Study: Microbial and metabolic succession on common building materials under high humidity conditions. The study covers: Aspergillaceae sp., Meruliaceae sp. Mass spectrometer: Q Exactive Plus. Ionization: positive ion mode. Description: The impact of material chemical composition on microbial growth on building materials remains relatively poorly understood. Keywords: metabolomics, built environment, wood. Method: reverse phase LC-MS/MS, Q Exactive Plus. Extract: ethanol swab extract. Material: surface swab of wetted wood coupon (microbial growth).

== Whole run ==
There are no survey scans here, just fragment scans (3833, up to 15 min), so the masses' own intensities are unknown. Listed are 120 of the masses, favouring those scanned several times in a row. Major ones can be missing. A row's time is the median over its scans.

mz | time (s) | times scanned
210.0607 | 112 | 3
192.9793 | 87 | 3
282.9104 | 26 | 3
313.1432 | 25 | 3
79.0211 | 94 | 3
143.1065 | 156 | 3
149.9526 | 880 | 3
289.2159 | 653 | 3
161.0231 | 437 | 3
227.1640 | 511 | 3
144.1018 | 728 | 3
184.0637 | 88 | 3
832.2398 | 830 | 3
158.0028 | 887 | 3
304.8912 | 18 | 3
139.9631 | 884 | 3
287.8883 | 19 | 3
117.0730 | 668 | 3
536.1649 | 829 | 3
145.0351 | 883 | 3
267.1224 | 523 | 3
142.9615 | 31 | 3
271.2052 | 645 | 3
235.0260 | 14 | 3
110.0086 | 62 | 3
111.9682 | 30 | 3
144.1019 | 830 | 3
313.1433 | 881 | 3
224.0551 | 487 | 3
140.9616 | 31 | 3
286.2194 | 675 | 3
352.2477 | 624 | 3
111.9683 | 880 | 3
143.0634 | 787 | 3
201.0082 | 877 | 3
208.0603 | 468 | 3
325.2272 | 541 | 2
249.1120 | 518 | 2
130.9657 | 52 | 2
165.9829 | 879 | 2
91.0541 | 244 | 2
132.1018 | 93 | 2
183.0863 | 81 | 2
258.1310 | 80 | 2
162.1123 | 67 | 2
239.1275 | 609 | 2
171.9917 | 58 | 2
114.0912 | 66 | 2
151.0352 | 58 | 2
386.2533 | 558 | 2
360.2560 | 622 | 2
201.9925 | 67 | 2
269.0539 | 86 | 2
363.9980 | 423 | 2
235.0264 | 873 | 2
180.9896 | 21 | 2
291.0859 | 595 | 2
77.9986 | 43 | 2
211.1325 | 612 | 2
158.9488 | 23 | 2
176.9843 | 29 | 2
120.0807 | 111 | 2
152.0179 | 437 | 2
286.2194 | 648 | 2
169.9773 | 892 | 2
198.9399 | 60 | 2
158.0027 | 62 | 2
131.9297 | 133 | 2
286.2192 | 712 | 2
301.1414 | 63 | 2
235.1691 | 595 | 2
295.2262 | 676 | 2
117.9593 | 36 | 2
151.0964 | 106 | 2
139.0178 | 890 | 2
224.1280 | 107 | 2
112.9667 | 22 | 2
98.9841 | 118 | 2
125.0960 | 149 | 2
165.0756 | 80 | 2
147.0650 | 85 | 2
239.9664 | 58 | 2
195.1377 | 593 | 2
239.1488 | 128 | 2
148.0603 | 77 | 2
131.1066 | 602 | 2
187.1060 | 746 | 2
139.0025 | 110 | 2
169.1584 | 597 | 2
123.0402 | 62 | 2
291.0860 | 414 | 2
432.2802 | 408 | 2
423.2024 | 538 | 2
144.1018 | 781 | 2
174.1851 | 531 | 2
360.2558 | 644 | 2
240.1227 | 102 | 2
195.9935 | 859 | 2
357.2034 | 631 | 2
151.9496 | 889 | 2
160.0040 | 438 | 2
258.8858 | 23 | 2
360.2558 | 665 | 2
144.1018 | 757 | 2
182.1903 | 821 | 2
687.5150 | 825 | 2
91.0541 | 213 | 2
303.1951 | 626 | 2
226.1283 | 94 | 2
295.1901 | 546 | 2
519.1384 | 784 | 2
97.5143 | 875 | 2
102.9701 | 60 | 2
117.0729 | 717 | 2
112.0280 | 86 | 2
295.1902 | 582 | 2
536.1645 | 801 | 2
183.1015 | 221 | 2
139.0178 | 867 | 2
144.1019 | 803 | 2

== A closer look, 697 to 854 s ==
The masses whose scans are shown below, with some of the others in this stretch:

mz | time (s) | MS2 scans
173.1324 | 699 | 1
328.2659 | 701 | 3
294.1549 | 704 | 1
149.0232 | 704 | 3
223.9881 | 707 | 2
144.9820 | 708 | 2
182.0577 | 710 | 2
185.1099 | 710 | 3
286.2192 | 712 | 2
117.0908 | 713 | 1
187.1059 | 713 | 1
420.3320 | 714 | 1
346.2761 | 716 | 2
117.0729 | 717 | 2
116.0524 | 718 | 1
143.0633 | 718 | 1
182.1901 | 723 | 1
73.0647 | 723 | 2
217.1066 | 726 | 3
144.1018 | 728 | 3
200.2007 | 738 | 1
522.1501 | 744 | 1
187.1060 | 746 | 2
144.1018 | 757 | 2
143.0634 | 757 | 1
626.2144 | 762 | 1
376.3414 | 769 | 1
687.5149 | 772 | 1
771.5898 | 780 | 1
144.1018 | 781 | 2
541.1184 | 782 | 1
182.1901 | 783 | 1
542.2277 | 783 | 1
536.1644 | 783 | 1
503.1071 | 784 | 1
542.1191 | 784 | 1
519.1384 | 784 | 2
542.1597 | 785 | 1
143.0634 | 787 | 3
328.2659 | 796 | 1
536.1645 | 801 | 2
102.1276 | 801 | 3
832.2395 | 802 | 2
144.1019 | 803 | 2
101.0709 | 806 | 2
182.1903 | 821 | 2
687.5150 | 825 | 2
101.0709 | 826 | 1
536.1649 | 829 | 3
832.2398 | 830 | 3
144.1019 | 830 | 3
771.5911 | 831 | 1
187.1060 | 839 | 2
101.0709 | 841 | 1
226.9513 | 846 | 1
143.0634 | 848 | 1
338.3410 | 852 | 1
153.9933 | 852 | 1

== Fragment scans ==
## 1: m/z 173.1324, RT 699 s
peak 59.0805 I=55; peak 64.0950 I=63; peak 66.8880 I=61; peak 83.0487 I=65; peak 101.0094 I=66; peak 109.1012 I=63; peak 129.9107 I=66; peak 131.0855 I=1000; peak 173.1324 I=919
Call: Composition C13H17+; not identified further.
Annotated peaks: 109.1012: C8H13+ (C5H4 lost); 131.0855: C10H11+ (C3H6 lost); 173.1324: C13H17+ precursor

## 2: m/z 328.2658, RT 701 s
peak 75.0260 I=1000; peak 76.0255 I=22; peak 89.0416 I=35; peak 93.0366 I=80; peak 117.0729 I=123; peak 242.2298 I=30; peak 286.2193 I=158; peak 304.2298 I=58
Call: Neutral losses: C3H6 to 286.2193. Formula candidates: C19H38NOS+ 0.25.

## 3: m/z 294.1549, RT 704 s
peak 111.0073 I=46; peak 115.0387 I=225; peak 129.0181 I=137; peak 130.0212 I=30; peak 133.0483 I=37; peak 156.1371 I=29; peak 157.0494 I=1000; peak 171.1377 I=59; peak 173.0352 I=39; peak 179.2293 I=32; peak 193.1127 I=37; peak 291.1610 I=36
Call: [M+NH4]+ of C12H20O7, probably Triethyl citrate, CCOC(=O)CC(O)(CC(=O)OCC)C(=O)OCC.
Ranked candidates for C12H20O7 [M+NH4]+: Triethyl citrate, CCOC(=O)CC(O)(CC(=O)OCC)C(=O)OCC (0.86); something else (0.14)
Annotated peaks: 111.0073: C5H3O3+; 115.0387: C5H7O3+; 129.0181: C5H5O4+; 157.0494: C7H9O4+; 171.1377: C10H19O2+

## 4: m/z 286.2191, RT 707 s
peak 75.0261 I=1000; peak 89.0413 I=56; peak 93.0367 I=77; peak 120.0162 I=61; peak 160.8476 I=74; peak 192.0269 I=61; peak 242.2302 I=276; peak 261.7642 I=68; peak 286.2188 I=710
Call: Neutral losses: CO2 to 242.2302. Formula candidates: C16H32NOS+ 0.38.

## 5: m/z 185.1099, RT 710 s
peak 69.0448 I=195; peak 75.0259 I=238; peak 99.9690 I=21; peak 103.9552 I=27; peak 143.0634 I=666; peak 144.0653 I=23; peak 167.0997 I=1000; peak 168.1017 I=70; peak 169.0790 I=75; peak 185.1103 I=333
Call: Neutral losses: H2O to 167.0997, C3H6 to 143.0634. By mass alone: 69.0448 C3H5N2+.

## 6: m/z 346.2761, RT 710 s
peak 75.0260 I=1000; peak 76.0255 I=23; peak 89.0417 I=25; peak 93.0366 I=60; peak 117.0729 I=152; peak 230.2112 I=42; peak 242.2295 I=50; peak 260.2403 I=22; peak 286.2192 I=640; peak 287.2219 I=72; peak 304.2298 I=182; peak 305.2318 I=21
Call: Neutral losses: C3H6 to 304.2298. Formula candidates: C19H40NO2S+ 0.11.

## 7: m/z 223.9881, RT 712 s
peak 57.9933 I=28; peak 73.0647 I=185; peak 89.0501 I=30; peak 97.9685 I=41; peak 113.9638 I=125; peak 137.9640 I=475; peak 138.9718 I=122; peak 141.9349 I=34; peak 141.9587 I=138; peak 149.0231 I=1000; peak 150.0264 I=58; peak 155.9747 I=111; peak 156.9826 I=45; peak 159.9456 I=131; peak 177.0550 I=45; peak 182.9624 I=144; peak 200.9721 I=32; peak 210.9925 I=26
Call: Likely inorganic or metal-containing ion.

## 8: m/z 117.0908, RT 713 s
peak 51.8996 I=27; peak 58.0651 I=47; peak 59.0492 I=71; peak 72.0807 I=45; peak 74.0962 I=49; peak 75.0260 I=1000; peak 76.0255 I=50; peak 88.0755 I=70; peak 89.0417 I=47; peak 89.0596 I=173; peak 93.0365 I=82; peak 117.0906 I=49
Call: Composition C6H13O2+; not identified further. A better scan would help confirm this. Much of the strong signal is not assigned to this ion.

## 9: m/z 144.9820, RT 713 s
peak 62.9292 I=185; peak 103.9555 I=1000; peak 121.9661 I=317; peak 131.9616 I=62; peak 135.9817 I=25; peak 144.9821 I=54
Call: Likely inorganic or metal-containing ion.

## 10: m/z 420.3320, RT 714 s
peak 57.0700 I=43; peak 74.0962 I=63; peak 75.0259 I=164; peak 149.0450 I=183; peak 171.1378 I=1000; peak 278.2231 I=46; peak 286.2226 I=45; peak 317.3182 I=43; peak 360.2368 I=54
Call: Ion C22H46NO6+, likely [M+NH4]+ of C22H42O6; structure open.
Ranked candidates for C22H42O6 [M+NH4]+: Triethylene glycol bis(2-ethylhexanoate), CCCCC(CC)C(=O)OCCOCCOCCOC(=O)C(CC)CCCC (0.22); 2-[2-(2-octanoyloxyethoxy)ethoxy]ethyl octanoate, CCCCCCCC(=O)OCCOCCOCCOC(=O)CCCCCCC (0.04); something else (0.74)
Annotated peaks: 57.0700: C4H9+; 149.0450: C5H9O5+; 171.1378: C10H19O2+

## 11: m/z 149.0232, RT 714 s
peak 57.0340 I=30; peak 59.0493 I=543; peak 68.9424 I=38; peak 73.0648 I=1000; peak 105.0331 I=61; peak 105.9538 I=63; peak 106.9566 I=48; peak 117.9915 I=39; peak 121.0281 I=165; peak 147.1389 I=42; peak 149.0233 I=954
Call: Composition C8H5O3+; not identified further. A better scan would help confirm this. Much of the strong signal is not assigned to this ion.

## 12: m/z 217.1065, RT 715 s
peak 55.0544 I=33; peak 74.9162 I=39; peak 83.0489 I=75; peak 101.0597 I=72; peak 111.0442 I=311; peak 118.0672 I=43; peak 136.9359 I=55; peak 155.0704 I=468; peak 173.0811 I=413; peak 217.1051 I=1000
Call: Formula candidates: C10H17O5+ 0.85. If right, neutral C10H16O5, [M+H]+. Assuming C10H17O5+: assigned ions: 173.0811 C8H13O4+, 155.0704 C8H11O3+, 111.0442 C6H7O2+, 101.0597 C5H9O2+, 83.0489 C5H7O+, 55.0544 C4H7+.

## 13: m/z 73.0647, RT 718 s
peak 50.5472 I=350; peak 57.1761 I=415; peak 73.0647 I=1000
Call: Best ion formula, uncertain: C4H9O+. A better scan would help confirm this.

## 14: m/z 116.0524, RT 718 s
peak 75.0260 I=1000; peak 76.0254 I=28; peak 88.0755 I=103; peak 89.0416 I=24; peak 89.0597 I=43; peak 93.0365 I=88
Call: Best ion formula, uncertain: C5H10NS+.
Annotated peaks: 75.0260: C3H7S+ (C2H3N lost)

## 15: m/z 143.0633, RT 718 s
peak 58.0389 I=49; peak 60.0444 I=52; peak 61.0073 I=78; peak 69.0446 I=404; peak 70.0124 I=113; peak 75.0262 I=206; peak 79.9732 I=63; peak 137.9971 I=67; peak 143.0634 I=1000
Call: Ion C6H11N2S+, likely [M+H]+ of C6H10N2S; structure open. A better scan would help confirm this.
Ranked candidates for C6H10N2S [M+H]+: 2-pyrazol-1-ylpropane-2-thiol, CC(C)(S)n1cccn1 (0.09); 3-imidazol-1-ylpropane-1-thiol, SCCCn1ccnc1 (0.03); 1-imidazol-1-ylpropane-2-thiol, CC(S)Cn1ccnc1 (0.03); something else (0.85)
Annotated peaks: 69.0446: C3H5N2+ (C3H6S lost); 75.0262: C3H7S+ (C3H4N2 lost); 143.0634: C6H11N2S+ precursor

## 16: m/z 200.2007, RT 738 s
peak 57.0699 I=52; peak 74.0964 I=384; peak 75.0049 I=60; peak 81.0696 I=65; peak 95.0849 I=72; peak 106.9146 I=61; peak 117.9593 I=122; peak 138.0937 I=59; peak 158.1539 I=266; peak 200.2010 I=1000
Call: Ion C12H26NO+, likely [M+H]+ of C12H25NO; structure open.
Ranked candidates for C12H25NO [M+H]+: N,N-diethyloctanamide, CCCCCCCC(=O)N(CC)CC (0.40); N-methyl-N-propyloctanamide, CCCCCCCC(=O)N(C)CCC (0.07); something else (0.53)
Annotated peaks: 57.0699: C4H9+; 74.0964: C4H12N+; 81.0696: C6H9+; 95.0849: C7H11+; 158.1539: C9H20NO+ (C3H6 lost); 200.2010: C12H26NO+ precursor

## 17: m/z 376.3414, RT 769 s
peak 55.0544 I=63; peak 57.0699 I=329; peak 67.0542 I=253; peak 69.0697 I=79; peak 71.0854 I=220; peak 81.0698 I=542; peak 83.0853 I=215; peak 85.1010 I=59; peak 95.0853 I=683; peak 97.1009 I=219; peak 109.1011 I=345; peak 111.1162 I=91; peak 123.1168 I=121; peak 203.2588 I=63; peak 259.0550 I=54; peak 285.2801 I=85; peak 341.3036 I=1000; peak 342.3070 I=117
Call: C21H42O4, [M+NH4]+: MG 18:0 or an isomer (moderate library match).
Annotated peaks: 71.0854: C5H11+; 81.0698: C6H9+; 83.0853: C6H11+; 85.1010: C6H13+; 95.0853: C7H11+; 97.1009: C7H13+; 109.1011: C8H13+; 111.1162: C8H15+; 123.1168: C9H15+; 285.2801: C18H37O2+ (C3H9NO2 lost); 341.3036: C21H41O3+ (H2O + NH3 lost)

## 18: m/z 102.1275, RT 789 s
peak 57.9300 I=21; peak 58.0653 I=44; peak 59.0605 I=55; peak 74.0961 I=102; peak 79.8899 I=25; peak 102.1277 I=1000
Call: Ion C6H16N+, likely [M+H]+ of C6H15N; structure open.
Ranked candidates for C6H15N [M+H]+: Triethylamine, CCN(CC)CC (0.41); hexylamine, CCCCCCN (0.24); something else (0.35)
Annotated peaks: 58.0653: C3H8N+ (C3H8 lost); 74.0961: C4H12N+ (C2H4 lost); 102.1277: C6H16N+ precursor

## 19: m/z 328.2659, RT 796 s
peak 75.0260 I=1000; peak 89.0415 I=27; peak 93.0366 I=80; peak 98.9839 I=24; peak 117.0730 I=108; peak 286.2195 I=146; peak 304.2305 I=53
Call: C19H38NOS+ fits the precursor's mass; [M+H]+ of C19H37NOS. Structure not assigned.
Annotated peaks: 75.0260: C3H7S+; 93.0366: C3H9OS+; 117.0730: C6H13S+; 286.2195: C16H32NOS+ (C3H6 lost)

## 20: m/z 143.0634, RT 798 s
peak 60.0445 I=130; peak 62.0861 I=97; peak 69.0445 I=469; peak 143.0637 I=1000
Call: Ion C6H11N2S+, likely [M+H]+ of C6H10N2S; structure open.
Annotated peaks: 69.0445: C3H5N2+ (C3H6S lost); 143.0637: C6H11N2S+ precursor

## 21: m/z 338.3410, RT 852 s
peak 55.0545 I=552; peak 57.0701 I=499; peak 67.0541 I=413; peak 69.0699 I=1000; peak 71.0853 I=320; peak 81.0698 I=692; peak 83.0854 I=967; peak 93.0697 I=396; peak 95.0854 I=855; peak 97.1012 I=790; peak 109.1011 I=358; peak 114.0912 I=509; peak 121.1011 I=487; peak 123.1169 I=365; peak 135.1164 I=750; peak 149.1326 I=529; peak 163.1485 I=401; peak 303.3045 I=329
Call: Ion C22H44NO+, likely [M+H]+ of C22H43NO; structure open.
Annotated peaks: 55.0545: C4H7+; 57.0701: C4H9+; 67.0541: C5H7+; 69.0699: C5H9+; 71.0853: C5H11+; 81.0698: C6H9+; 83.0854: C6H11+; 93.0697: C7H9+; 95.0854: C7H11+; 97.1012: C7H13+; 109.1011: C8H13+; 114.0912: C6H12NO+; 121.1011: C9H13+; 123.1169: C9H15+; 135.1164: C10H15+; 149.1326: C11H17+; 163.1485: C12H19+; 303.3045: C22H39+ (H2O + NH3 lost)

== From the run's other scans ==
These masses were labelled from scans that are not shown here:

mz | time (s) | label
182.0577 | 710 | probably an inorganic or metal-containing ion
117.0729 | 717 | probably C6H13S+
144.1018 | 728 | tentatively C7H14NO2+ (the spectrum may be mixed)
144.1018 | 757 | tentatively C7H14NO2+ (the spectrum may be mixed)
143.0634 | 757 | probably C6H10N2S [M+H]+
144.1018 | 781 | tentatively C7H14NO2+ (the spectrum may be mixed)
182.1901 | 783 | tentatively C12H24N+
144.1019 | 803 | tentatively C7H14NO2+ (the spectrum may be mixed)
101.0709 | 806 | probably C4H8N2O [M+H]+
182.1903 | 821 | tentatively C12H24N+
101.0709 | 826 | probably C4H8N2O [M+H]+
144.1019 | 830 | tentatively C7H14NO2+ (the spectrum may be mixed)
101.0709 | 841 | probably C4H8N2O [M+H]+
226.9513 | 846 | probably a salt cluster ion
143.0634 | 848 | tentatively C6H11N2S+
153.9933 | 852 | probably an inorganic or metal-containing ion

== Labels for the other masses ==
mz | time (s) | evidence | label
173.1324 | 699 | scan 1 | C13H17+
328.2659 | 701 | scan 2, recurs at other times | no label (perhaps background, or a peak's tail)
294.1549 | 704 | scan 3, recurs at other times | likely Triethyl citrate, C12H20O7 [M+NH4]+, usually a lab contaminant (perhaps background, or a peak's tail)
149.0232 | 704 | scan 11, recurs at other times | probably C8H5O3+ (the spectrum may be mixed) (perhaps background, or a peak's tail)
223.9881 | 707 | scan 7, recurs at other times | probably an inorganic or metal-containing ion (perhaps background, or a peak's tail)
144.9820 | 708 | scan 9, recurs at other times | probably an inorganic or metal-containing ion (perhaps background, or a peak's tail)
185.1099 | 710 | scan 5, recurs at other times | no label (perhaps background, or a peak's tail)
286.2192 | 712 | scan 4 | no label
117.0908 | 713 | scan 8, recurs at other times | probably C6H13O2+ (the spectrum may be mixed) (perhaps background, or a peak's tail)
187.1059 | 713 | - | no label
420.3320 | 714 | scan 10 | probably C22H42O6 [M+NH4]+
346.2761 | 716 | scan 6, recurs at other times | no label (perhaps background, or a peak's tail)
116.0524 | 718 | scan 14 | tentatively C5H10NS+
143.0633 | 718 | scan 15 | probably C6H10N2S [M+H]+
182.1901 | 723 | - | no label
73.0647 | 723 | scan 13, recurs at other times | tentatively C4H9O+ (perhaps background, or a peak's tail)
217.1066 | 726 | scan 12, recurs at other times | no label (perhaps background, or a peak's tail)
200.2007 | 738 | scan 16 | probably C12H25NO [M+H]+
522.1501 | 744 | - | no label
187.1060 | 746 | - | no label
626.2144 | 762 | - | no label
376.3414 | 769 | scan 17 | tentatively MG 18:0 or an isomer, C21H42O4 [M+NH4]+
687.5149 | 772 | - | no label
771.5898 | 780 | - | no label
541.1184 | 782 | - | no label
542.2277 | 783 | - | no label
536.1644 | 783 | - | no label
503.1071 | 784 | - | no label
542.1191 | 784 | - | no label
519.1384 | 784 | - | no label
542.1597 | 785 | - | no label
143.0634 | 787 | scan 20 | probably C6H10N2S [M+H]+
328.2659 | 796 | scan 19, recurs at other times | probably C19H37NOS [M+H]+ (perhaps background, or a peak's tail)
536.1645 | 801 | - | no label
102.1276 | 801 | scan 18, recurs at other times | probably C6H15N [M+H]+ (perhaps background, or a peak's tail)
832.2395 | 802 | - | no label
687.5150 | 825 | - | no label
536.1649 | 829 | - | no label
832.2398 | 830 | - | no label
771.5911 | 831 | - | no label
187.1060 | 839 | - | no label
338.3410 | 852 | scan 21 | probably C22H43NO [M+H]+